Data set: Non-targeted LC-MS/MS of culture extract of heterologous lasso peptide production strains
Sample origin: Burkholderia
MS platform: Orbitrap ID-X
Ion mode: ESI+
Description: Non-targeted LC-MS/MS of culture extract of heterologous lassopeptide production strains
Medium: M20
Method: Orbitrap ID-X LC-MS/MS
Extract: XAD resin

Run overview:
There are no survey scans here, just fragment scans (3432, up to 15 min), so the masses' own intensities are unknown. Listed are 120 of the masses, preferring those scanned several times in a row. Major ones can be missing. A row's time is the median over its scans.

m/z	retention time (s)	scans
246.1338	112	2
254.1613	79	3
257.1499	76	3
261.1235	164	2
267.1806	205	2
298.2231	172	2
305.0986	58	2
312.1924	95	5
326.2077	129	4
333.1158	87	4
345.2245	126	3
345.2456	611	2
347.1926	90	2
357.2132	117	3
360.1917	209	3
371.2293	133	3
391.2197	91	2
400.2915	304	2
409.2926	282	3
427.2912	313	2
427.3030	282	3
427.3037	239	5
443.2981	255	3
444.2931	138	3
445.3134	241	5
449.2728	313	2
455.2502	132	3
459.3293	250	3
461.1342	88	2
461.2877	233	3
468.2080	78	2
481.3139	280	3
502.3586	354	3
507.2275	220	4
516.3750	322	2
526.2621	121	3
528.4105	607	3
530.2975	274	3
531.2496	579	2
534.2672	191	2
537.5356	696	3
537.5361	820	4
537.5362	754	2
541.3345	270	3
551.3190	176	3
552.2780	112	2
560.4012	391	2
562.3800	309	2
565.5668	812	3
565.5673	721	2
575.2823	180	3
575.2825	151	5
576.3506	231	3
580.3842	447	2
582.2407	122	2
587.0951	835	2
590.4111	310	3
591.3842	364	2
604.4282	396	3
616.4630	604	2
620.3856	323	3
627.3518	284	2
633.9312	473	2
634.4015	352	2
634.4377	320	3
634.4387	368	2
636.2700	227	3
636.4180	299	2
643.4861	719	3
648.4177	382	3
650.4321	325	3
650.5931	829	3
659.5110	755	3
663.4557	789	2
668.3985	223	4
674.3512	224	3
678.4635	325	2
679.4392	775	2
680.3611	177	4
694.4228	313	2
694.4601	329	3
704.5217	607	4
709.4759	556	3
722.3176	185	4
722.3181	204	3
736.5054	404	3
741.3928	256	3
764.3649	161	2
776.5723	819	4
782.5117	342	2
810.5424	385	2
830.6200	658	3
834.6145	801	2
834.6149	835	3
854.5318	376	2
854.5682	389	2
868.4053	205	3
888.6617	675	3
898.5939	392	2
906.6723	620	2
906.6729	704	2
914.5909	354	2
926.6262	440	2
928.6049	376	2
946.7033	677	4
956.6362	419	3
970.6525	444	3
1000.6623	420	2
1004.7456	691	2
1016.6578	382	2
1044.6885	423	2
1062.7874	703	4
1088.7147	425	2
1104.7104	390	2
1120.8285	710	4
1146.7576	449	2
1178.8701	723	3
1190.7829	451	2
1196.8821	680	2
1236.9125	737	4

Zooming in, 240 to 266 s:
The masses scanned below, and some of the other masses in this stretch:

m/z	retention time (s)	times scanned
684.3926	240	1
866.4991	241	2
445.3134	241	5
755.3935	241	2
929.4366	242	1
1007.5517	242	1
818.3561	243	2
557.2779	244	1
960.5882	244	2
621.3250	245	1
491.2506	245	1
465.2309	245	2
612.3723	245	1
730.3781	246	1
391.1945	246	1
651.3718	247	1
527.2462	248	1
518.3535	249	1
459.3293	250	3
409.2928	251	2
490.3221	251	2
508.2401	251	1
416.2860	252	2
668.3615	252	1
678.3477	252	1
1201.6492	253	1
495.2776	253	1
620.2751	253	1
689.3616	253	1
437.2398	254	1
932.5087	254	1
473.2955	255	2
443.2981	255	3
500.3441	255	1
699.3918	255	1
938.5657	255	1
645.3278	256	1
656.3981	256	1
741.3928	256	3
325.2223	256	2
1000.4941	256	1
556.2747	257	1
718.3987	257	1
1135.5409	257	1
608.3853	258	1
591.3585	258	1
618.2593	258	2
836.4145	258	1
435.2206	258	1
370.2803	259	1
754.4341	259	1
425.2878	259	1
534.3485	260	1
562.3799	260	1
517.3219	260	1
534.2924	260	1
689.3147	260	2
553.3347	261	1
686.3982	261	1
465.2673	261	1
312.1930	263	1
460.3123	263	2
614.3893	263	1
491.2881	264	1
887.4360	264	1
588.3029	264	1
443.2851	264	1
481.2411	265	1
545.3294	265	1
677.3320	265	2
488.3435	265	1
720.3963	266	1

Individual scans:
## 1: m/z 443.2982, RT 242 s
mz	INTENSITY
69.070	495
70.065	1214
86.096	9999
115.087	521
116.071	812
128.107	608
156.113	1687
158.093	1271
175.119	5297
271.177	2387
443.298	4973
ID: Likely formula C20H38N6O5 ([M+H]+, ion C20H39N6O5+). (p = 0.99).
Fragment ions:
  69.070 C5H9+
  70.065 C4H8N+
  86.096 C5H12N+
  115.087 C5H11N2O+
  116.071 C5H10NO2+
  128.107 C7H14NO+
  156.113 C7H14N3O+
  158.093 C6H12N3O2+
  175.119 C6H15N4O2+
  271.177 C12H23N4O3+
  443.298 C20H39N6O5+ (precursor)

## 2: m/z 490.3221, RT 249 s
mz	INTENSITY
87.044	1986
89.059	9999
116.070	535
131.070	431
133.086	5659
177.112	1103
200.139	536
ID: [M+NH4]+ of C21H44O11, probably COCCOCCOCCOCCOCCOCCOCCOCCOCCOCCO. (p = 0.72). Class: Organooxygen compounds.
Chance of each structure for C21H44O11 [M+NH4]+:
  COCCOCCOCCOCCOCCOCCOCCOCCOCCOCCO 0.72
  something else 0.28
Fragment ions:
  87.044 C4H7O2+
  89.059 C4H9O2+
  131.070 C6H11O3+
  177.112 C8H17O4+

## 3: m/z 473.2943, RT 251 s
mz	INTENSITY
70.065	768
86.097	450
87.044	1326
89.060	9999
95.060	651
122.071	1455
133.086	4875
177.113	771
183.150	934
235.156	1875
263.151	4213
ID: Comes out with scan 2, and together they fit one molecule, C21H44O11, as [M+NH4]+ there and [M+H]+ here. From this scan alone: Fragments with one fitting formula: 122.071 C6H8N3+, 95.060 C5H7N2+, 89.060 C4H9O2+, 87.044 C4H7O2+, 70.065 C4H8N+. Commonly read as 89.060 (polyethylene glycol unit), though other structures fit. No confident formula. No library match.

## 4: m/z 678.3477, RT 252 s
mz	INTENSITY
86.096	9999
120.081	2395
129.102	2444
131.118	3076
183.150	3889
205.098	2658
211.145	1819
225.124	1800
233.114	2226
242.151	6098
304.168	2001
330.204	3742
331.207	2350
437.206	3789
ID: Ion formula probably C31H48N7O10+. The call may need more than this one scan. (p = 0.59).
Chance of each structure for C31H47N7O10 [M+H]+:
  CC(NC(=O)C1CCCN1C(=O)C(CO)NC(=O)C(NC(=O)CN)C(C)C)C(=O)NC(C(=O)NC(Cc1ccccc1)C(=O)O)C(C)O (in silico) 0.10
  something else 0.90
Fragment ions:
  86.096 C5H12N+
  120.081 C8H10N+
  129.102 C6H13N2O+
  131.118 C6H15N2O+
  183.150 C10H19N2O+
  205.098 C11H13N2O2+
  211.145 C11H19N2O2+
  225.124 C11H17N2O3+
  233.114 C10H13N6O+
  330.204 C16H24N7O+
  331.207 C24H27O+

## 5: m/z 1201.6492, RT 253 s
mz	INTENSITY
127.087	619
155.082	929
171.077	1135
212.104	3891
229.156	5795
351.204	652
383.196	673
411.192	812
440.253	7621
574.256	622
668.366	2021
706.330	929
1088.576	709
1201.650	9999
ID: Fragments with one fitting formula: 155.082 C7H11N2O2+, 127.087 C6H11N2O+. No confident formula. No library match.

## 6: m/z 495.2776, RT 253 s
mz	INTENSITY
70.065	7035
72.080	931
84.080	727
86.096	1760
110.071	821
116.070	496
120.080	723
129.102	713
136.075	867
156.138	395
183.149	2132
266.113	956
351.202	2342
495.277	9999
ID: Elutes with scan 2, and together they fit one molecule, C21H44O11, as [M+NH4]+ there and [M+Na]+ here. Going by this scan only: Fragments with one fitting formula: 120.080 C8H10N+, 116.070 C5H10NO2+, 110.071 C5H8N3+, 86.096 C5H12N+, 84.080 C5H10N+, 72.080 C4H10N+, 70.065 C4H8N+. Commonly read as 86.096 (leucine or isoleucine immonium), 70.065 (proline immonium), though other structures fit. Formula candidates: C19H39N6O9+ 0.11. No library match.

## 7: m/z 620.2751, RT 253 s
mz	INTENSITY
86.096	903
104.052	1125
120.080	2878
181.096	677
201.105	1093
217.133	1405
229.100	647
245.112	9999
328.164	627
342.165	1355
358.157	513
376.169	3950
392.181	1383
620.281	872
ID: Ion formula probably C29H42N5O8S+. (p = 0.64). Class: Polypeptides.
Chance of each structure for C29H41N5O8S [M+H]+:
  CSCCC(N)C(=O)N1CCCC1C(=O)NC(Cc1ccccc1)C(=O)NC(CCC(=O)O)C(=O)N1CCCC1C(=O)O (in silico) 0.11
  CSCCC(NC(=O)C(Cc1ccccc1)NC(=O)C1CCCN1)C(=O)N1CCCC1C(=O)NC(CCC(=O)O)C(=O)O (in silico) 0.03
  something else 0.86
Fragment ions:
  86.096 C5H12N+
  104.052 C4H10NS+
  120.080 C8H10N+
  217.133 C13H17N2O+
  229.100 C10H17N2O2S+
  245.112 C10H17N2O5+
  342.165 C15H24N3O6+
  358.157 C19H24N3O2S+
  620.281 C29H42N5O8S+ (precursor)

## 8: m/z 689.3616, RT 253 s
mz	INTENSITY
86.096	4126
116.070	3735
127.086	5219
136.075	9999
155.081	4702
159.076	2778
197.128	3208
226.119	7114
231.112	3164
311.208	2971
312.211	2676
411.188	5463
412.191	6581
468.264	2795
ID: Fragments with one fitting formula: 159.076 C6H11N2O3+, 116.070 C5H10NO2+, 86.096 C5H12N+. Commonly read as 86.096 (leucine or isoleucine immonium), though other structures fit. No confident formula. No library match.

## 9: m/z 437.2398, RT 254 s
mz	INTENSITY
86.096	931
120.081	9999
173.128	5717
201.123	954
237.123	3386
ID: Likely formula C21H32N4O6 ([M+H]+, ion C21H33N4O6+). (p = 1.00). Class: Polypeptides.
Fragment ions:
  86.096 C5H12N+
  120.081 C8H10N+
  173.128 C8H17N2O2+
  201.123 C9H17N2O3+
  237.123 C12H17N2O3+

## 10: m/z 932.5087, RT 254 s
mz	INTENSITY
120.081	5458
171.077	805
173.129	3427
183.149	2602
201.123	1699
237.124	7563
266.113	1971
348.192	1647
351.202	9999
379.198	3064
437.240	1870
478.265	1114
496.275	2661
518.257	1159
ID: Fragments with one fitting formula: 173.129 C8H17N2O2+, 171.077 C7H11N2O3+, 120.081 C8H10N+. Commonly read as 120.081 (phenylalanine immonium), though other structures fit. No confident formula. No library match.

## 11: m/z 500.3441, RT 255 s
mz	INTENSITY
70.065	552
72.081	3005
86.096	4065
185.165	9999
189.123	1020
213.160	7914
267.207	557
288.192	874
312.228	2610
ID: Likely formula C24H45N5O6 ([M+H]+, ion C24H46N5O6+). (p = 0.99).
Chance of each structure for C24H45N5O6 [M+H]+:
  CC(C)CC(N)C(=O)NC(C(=O)NC(C(=O)NC(CC(C)C)C(=O)NCC(=O)O)C(C)C)C(C)C (in silico) 0.06
  CCC(C)C(NC(=O)C(N)C(C)C)C(=O)NC(C(=O)NC(C(=O)NCC(=O)O)C(C)CC)C(C)C 0.04
  something else 0.90
Fragment ions:
  70.065 C4H8N+
  72.081 C4H10N+
  86.096 C5H12N+
  185.165 C10H21N2O+
  189.123 C8H17N2O3+
  213.160 C11H21N2O2+
  267.207 C15H27N2O2+
  288.192 C13H26N3O4+
  312.228 C16H30N3O3+

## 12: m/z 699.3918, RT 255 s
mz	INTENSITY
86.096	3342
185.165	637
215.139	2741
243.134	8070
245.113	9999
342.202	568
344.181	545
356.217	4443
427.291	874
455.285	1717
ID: Ion formula probably C32H55N6O11+. (p = 0.73).
Chance of each structure for C32H54N6O11 [M+H]+:
  CCC(C)C(N)C(=O)NC(CCC(=O)O)C(=O)NC(C(=O)NC(C(=O)N1CCCC1C(=O)NC(CCC(=O)O)C(=O)O)C(C)C)C(C)CC (in silico) 0.11
  something else 0.89
Fragment ions:
  86.096 C5H12N+
  185.165 C10H21N2O+
  215.139 C10H19N2O3+
  245.113 C10H17N2O5+
  342.202 C16H28N3O5+
  344.181 C15H26N3O6+
  356.217 C17H30N3O5+

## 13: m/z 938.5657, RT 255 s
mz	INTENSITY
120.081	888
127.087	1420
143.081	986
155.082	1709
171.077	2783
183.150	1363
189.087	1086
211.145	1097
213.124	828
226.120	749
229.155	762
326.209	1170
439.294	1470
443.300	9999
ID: Fragments with one fitting formula: 171.077 C7H11N2O3+, 155.082 C7H11N2O2+, 143.081 C6H11N2O2+, 127.087 C6H11N2O+, 120.081 C8H10N+. No confident formula. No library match.

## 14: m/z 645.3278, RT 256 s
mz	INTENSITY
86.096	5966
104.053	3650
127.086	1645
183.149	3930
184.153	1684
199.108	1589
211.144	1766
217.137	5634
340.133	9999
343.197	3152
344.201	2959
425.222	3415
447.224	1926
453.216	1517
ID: Likely formula C28H48N6O9S ([M+H]+, ion C28H49N6O9S+). (p = 0.90). Class: Polypeptides.
Fragment ions:
  86.096 C5H12N+
  104.053 C4H10NS+
  127.086 C6H11N2O+
  183.149 C10H19N2O+
  199.108 C9H15N2O3+
  211.144 C11H19N2O2+
  217.137 C10H21N2OS+

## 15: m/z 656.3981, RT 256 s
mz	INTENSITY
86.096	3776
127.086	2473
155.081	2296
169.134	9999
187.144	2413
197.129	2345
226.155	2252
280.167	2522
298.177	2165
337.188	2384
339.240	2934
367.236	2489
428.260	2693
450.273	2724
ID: Fragments with one fitting formula: 169.134 C9H17N2O+, 155.081 C7H11N2O2+, 127.086 C6H11N2O+, 86.096 C5H12N+. Commonly read as 86.096 (leucine or isoleucine immonium), though other structures fit. No confident formula. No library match.

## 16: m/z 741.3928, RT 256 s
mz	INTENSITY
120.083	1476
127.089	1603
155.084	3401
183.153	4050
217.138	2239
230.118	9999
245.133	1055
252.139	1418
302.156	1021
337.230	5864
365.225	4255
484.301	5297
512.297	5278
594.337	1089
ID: Likely formula C36H52N8O9 ([M+H]+, ion C36H53N8O9+). (p = 0.83).
Chance of each structure for C36H52N8O9 [M+H]+:
  CCC(C)C(NC(=O)C1CCCN1C(=O)CNC(=O)C1CCCN1C(=O)C(N)Cc1ccccc1)C(=O)N1CCCC1C(=O)NC(CC(N)=O)C(=O)O 0.47
  something else 0.53
Fragment ions:
  230.118 C14H16NO2+
  245.133 C19H17+
  252.139 C17H18NO+
  337.230 C11H29N8O4+

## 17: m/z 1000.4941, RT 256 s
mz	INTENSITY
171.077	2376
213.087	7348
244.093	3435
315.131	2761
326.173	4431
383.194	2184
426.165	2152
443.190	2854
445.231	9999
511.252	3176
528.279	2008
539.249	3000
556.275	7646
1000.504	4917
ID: Fragments with one fitting formula: 171.077 C7H11N2O3+. No confident formula. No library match.

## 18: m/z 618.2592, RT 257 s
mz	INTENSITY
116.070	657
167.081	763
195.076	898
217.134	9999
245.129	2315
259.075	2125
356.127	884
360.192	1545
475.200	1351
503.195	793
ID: Likely formula C29H39N5O8S ([M+H]+, ion C29H40N5O8S+). (p = 0.95). Class: Polypeptides.
Chance of each structure for C29H39N5O8S [M+H]+:
  CS(=O)CCC(NC(=O)C1CCC(=O)N1)C(=O)N1CCCC1C(=O)NC(Cc1ccccc1)C(=O)N1CCCC1C(=O)O (in silico) 0.12
  something else 0.88
Fragment ions:
  116.070 C5H10NO2+
  167.081 C8H11N2O2+
  195.076 C9H11N2O3+
  217.134 C13H17N2O+
  245.129 C14H17N2O2+
  356.127 C15H22N3O5S+
  475.200 C23H31N4O5S+

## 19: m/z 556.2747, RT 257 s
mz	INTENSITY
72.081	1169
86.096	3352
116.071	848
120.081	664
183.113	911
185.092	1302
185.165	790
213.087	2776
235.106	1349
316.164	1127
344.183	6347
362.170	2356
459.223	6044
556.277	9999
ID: Ion formula probably C26H39N5NaO7+. (p = 0.56).
Fragment ions:
  72.081 C4H10N+
  86.096 C5H12N+
  116.071 C5H10NO2+
  120.081 C8H10N+
  183.113 C9H15N2O2+
  185.092 C8H13N2O3+
  185.165 C10H21N2O+
  213.087 C9H13N2O4+
  556.277 C26H39N5NaO7+ (precursor)

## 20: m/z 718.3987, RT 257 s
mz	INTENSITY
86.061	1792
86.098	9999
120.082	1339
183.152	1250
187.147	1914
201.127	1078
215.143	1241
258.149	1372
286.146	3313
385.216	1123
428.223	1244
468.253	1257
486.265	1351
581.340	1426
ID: No confident formula. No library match.

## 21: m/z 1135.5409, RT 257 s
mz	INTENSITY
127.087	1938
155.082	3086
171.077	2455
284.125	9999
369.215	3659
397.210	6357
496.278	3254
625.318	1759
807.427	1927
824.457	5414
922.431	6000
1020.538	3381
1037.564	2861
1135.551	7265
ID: Losses from the precursor: H3PO4 to 1037.564. Fragments with one fitting formula: 171.077 C7H11N2O3+, 155.082 C7H11N2O2+, 127.087 C6H11N2O+. No confident formula. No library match.

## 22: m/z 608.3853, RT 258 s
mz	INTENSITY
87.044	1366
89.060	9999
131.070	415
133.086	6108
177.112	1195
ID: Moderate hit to HO-PEG13-OH, C(COCCOCCOCCOCCOCCOCCOCCO)OCCOCCOCCOCCOCCO; C26H54O14 as [M+NH4]+. The formula is firmer than the structure.
Fragment ions:
  87.044 C4H7O2+
  89.060 C4H9O2+
  177.112 C8H17O4+

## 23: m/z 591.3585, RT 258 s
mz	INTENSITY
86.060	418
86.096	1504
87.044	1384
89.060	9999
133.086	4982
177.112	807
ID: Comes out with scan 22, and together they fit one molecule, C26H54O14, as [M+NH4]+ there and [M+H]+ here. Without that clue: Fragments with one fitting formula: 89.060 C4H9O2+, 87.044 C4H7O2+, 86.096 C5H12N+. Commonly read as 89.060 (polyethylene glycol unit), 86.096 (leucine or isoleucine immonium), though other structures fit. No confident formula. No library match.

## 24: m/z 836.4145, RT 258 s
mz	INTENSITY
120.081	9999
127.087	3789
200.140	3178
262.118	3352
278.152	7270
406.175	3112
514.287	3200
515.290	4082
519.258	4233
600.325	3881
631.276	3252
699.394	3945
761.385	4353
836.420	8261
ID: Fragments with one fitting formula: 127.087 C6H11N2O+, 120.081 C8H10N+. Commonly read as 120.081 (phenylalanine immonium), though other structures fit. No confident formula. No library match.

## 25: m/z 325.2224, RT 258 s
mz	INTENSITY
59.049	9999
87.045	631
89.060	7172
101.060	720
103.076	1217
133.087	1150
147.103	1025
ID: Likely formula C15H32O7 ([M+H]+, ion C15H33O7+). (p = 0.99). Class: Organooxygen compounds.
Chance of each structure for C15H32O7 [M+H]+:
  OCCCOCCCOCCCOCCOCCOCCO (in silico) 0.06
  CCOCCOCCOCCOCCOCCOCCOC 0.05
  COCCOCCCOCCOCCOCCOCCOC (in silico) 0.03
  something else 0.86
Fragment ions:
  59.049 C3H7O+
  87.045 C4H7O2+
  89.060 C4H9O2+
  101.060 C5H9O2+
  103.076 C5H11O2+

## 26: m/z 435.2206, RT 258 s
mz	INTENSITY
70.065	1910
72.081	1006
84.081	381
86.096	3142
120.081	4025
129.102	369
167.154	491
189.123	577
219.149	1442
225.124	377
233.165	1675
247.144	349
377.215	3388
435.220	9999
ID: Fragments with one fitting formula: 167.154 C10H19N2+, 129.102 C6H13N2O+, 120.081 C8H10N+, 86.096 C5H12N+, 84.081 C5H10N+, 72.081 C4H10N+, 70.065 C4H8N+. Commonly read as 120.081 (phenylalanine immonium), 86.096 (leucine or isoleucine immonium), 70.065 (proline immonium), though other structures fit. Formula candidates: C16H31N6O8+ 0.26. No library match.

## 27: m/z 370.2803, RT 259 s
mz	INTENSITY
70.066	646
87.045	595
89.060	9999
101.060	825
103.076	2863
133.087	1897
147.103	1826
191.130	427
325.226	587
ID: Likely formula C17H36O7 ([M+NH4]+, ion C17H40NO7+). (p = 0.77).
Fragment ions:
  87.045 C4H7O2+
  89.060 C4H9O2+
  101.060 C5H9O2+
  103.076 C5H11O2+

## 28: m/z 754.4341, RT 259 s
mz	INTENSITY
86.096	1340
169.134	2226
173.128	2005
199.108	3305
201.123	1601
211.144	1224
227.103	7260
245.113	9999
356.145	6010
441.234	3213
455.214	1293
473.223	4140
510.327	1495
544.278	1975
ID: Fragments with one fitting formula: 173.128 C8H17N2O2+, 169.134 C9H17N2O+, 86.096 C5H12N+. No confident formula. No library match.

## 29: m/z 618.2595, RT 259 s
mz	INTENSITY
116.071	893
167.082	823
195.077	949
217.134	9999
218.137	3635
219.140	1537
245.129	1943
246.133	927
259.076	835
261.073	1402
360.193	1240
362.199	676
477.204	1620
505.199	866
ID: Likely formula C29H39N5O8S ([M+H]+, ion C29H40N5O8S+). (p = 0.91). Class: Polypeptides. A better scan would help confirm this.
Chance of each structure for C29H39N5O8S [M+H]+:
  CS(=O)CCC(NC(=O)C1CCC(=O)N1)C(=O)N1CCCC1C(=O)NC(Cc1ccccc1)C(=O)N1CCCC1C(=O)O (in silico) 0.11
  something else 0.89
Fragment ions:
  116.071 C5H10NO2+
  167.082 C8H11N2O2+
  195.077 C9H11N2O3+
  217.134 C13H17N2O+
  245.129 C14H17N2O2+

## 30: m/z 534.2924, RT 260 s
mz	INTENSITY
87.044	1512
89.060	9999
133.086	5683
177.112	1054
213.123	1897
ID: Tentatively CC(NC(=O)C(NC(=O)C(N)C(C)O)C(C)C)C(=O)N1CCCC1C(=O)NC(Cc1ccccc1)C(=O)O or a related isomer (C26H39N5O7, [M+H]+). A better scan would help confirm this. (p = 0.59).
Fragment ions:
  87.044 C4H7O2+
  213.123 C10H17N2O3+

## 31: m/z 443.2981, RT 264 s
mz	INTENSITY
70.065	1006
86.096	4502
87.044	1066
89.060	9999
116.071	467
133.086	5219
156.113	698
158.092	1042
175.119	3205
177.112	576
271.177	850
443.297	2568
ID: Ion formula probably C20H39N6O5+. (p = 0.58).
Chance of each structure for C20H38N6O5 [M+H]+:
  Leupeptin acid, CC(=O)NC(CC(C)C)C(=O)NC(CC(C)C)C(=O)NC(CCCN=C(N)N)C(=O)O 0.38
  something else 0.62
Fragment ions:
  70.065 C4H8N+
  86.096 C5H12N+
  87.044 C4H7O2+
  116.071 C5H10NO2+
  156.113 C7H14N3O+
  158.092 C6H12N3O2+
  175.119 C6H15N4O2+
  271.177 C12H23N4O3+
  443.297 C20H39N6O5+ (precursor)

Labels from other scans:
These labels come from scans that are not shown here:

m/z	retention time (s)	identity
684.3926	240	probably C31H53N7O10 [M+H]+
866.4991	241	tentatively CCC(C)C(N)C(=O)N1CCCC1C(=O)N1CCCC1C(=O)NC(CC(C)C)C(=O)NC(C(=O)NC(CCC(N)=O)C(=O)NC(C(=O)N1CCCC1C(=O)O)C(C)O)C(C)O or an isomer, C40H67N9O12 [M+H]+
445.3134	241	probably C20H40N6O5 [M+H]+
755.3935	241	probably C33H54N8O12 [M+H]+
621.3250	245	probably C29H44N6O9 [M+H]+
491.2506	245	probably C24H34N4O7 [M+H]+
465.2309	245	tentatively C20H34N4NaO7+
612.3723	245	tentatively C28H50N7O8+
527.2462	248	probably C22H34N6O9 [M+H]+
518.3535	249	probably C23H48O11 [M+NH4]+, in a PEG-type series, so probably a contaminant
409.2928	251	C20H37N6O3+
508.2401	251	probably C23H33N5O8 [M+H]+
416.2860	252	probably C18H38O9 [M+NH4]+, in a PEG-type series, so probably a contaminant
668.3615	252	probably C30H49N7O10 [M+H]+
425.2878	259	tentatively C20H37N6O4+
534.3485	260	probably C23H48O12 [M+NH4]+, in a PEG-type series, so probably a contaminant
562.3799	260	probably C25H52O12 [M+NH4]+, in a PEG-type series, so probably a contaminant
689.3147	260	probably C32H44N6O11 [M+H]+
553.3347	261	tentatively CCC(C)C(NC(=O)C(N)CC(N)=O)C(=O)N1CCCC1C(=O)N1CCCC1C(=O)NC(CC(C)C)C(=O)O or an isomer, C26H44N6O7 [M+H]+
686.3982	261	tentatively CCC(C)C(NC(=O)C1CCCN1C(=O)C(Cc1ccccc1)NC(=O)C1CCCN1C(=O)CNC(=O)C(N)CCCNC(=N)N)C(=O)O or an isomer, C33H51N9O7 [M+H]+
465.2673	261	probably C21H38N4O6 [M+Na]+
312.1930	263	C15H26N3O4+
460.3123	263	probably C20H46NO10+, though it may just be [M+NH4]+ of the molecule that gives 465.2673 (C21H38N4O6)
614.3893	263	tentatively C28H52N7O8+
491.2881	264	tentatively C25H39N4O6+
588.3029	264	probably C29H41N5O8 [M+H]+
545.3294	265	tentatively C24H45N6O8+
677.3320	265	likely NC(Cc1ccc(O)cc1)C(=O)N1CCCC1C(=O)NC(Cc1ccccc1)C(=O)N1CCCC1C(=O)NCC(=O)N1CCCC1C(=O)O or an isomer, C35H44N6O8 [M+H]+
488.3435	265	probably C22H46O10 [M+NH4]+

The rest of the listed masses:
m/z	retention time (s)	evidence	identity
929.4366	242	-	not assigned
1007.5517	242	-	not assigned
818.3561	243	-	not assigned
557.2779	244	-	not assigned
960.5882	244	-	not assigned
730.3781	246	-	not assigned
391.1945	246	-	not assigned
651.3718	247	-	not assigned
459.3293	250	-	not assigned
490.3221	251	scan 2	likely COCCOCCOCCOCCOCCOCCOCCOCCOCCOCCO, C21H44O11 [M+NH4]+, usually a lab contaminant
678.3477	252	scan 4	tentatively C31H48N7O10+
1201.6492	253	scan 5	not assigned
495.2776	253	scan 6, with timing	probably [M+Na]+ of the molecule that gives 490.3221 (likely COCCOCCOCCOCCOCCOCCOCCOCCOCCOCCO), usually a lab contaminant
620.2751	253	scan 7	tentatively C29H42N5O8S+
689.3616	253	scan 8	not assigned
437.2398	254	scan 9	probably C21H32N4O6 [M+H]+
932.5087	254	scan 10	not assigned
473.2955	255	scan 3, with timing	probably [M+H]+ of the molecule that gives 490.3221 (likely COCCOCCOCCOCCOCCOCCOCCOCCOCCOCCO), usually a lab contaminant
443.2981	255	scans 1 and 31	probably C20H38N6O5 [M+H]+
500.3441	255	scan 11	probably C24H45N5O6 [M+H]+
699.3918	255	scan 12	tentatively C32H55N6O11+
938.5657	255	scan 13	not assigned
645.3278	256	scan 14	probably C28H48N6O9S [M+H]+
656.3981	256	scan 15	not assigned
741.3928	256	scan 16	probably C36H52N8O9 [M+H]+
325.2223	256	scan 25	probably C15H32O7 [M+H]+, in a PEG-type series, so probably a contaminant
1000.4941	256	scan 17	not assigned
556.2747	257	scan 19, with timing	probably [M+Na]+ of the molecule that gives 534.2924 (C26H39N5O7)
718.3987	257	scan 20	not assigned
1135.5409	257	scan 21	not assigned
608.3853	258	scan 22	tentatively HO-PEG13-OH or an isomer, C26H54O14 [M+NH4]+, usually a lab contaminant
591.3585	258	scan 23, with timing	probably [M+H]+ of the molecule that gives 608.3853 (tentatively HO-PEG13-OH or an isomer), usually a lab contaminant
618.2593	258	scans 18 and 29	probably C29H39N5O8S [M+H]+
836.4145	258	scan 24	not assigned
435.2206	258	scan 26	not assigned
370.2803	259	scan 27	probably C17H36O7 [M+NH4]+, in a PEG-type series, so probably a contaminant
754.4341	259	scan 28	not assigned
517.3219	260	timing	probably [M+H]+ of the molecule that gives 534.3485 (C23H48O12), in a PEG-type series, so probably a contaminant
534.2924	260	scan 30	tentatively CC(NC(=O)C(NC(=O)C(N)C(C)O)C(C)C)C(=O)N1CCCC1C(=O)NC(Cc1ccccc1)C(=O)O or an isomer, C26H39N5O7 [M+H]+
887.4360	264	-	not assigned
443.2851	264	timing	probably [M+H]+ of the molecule that gives 465.2673 (C21H38N4O6)
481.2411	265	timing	probably [M+K]+ of the molecule that gives 465.2673 (C21H38N4O6)
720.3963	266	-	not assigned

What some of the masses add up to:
- At 251 s, 3 masses probably come from one molecule, likely COCCOCCOCCOCCOCCOCCOCCOCCOCCOCCO (C21H44O11), usually a lab contaminant: 490.3221 [M+NH4]+, 473.2955 [M+H]+ and 495.2776 [M+Na]+.
- At 258 s, 2 masses probably come from one molecule, tentatively HO-PEG13-OH or an isomer (C26H54O14), usually a lab contaminant: 608.3853 [M+NH4]+ and 591.3585 [M+H]+.
- At 260 s, 2 masses probably come from one molecule, C23H48O12, in a PEG-type series, so probably a contaminant: 534.3485 [M+NH4]+ and 517.3219 [M+H]+.
- At 260 s, 2 masses probably come from one molecule, tentatively CC(NC(=O)C(NC(=O)C(N)C(C)O)C(C)C)C(=O)N1CCCC1C(=O)NC(Cc1ccccc1)C(=O)O or an isomer (C26H39N5O7): 534.2924 [M+H]+ and 556.2747 [M+Na]+.
- At 261 s, 3 masses probably come from one molecule, C21H38N4O6: 465.2673 [M+Na]+, 443.2851 [M+H]+ and 481.2411 [M+K]+.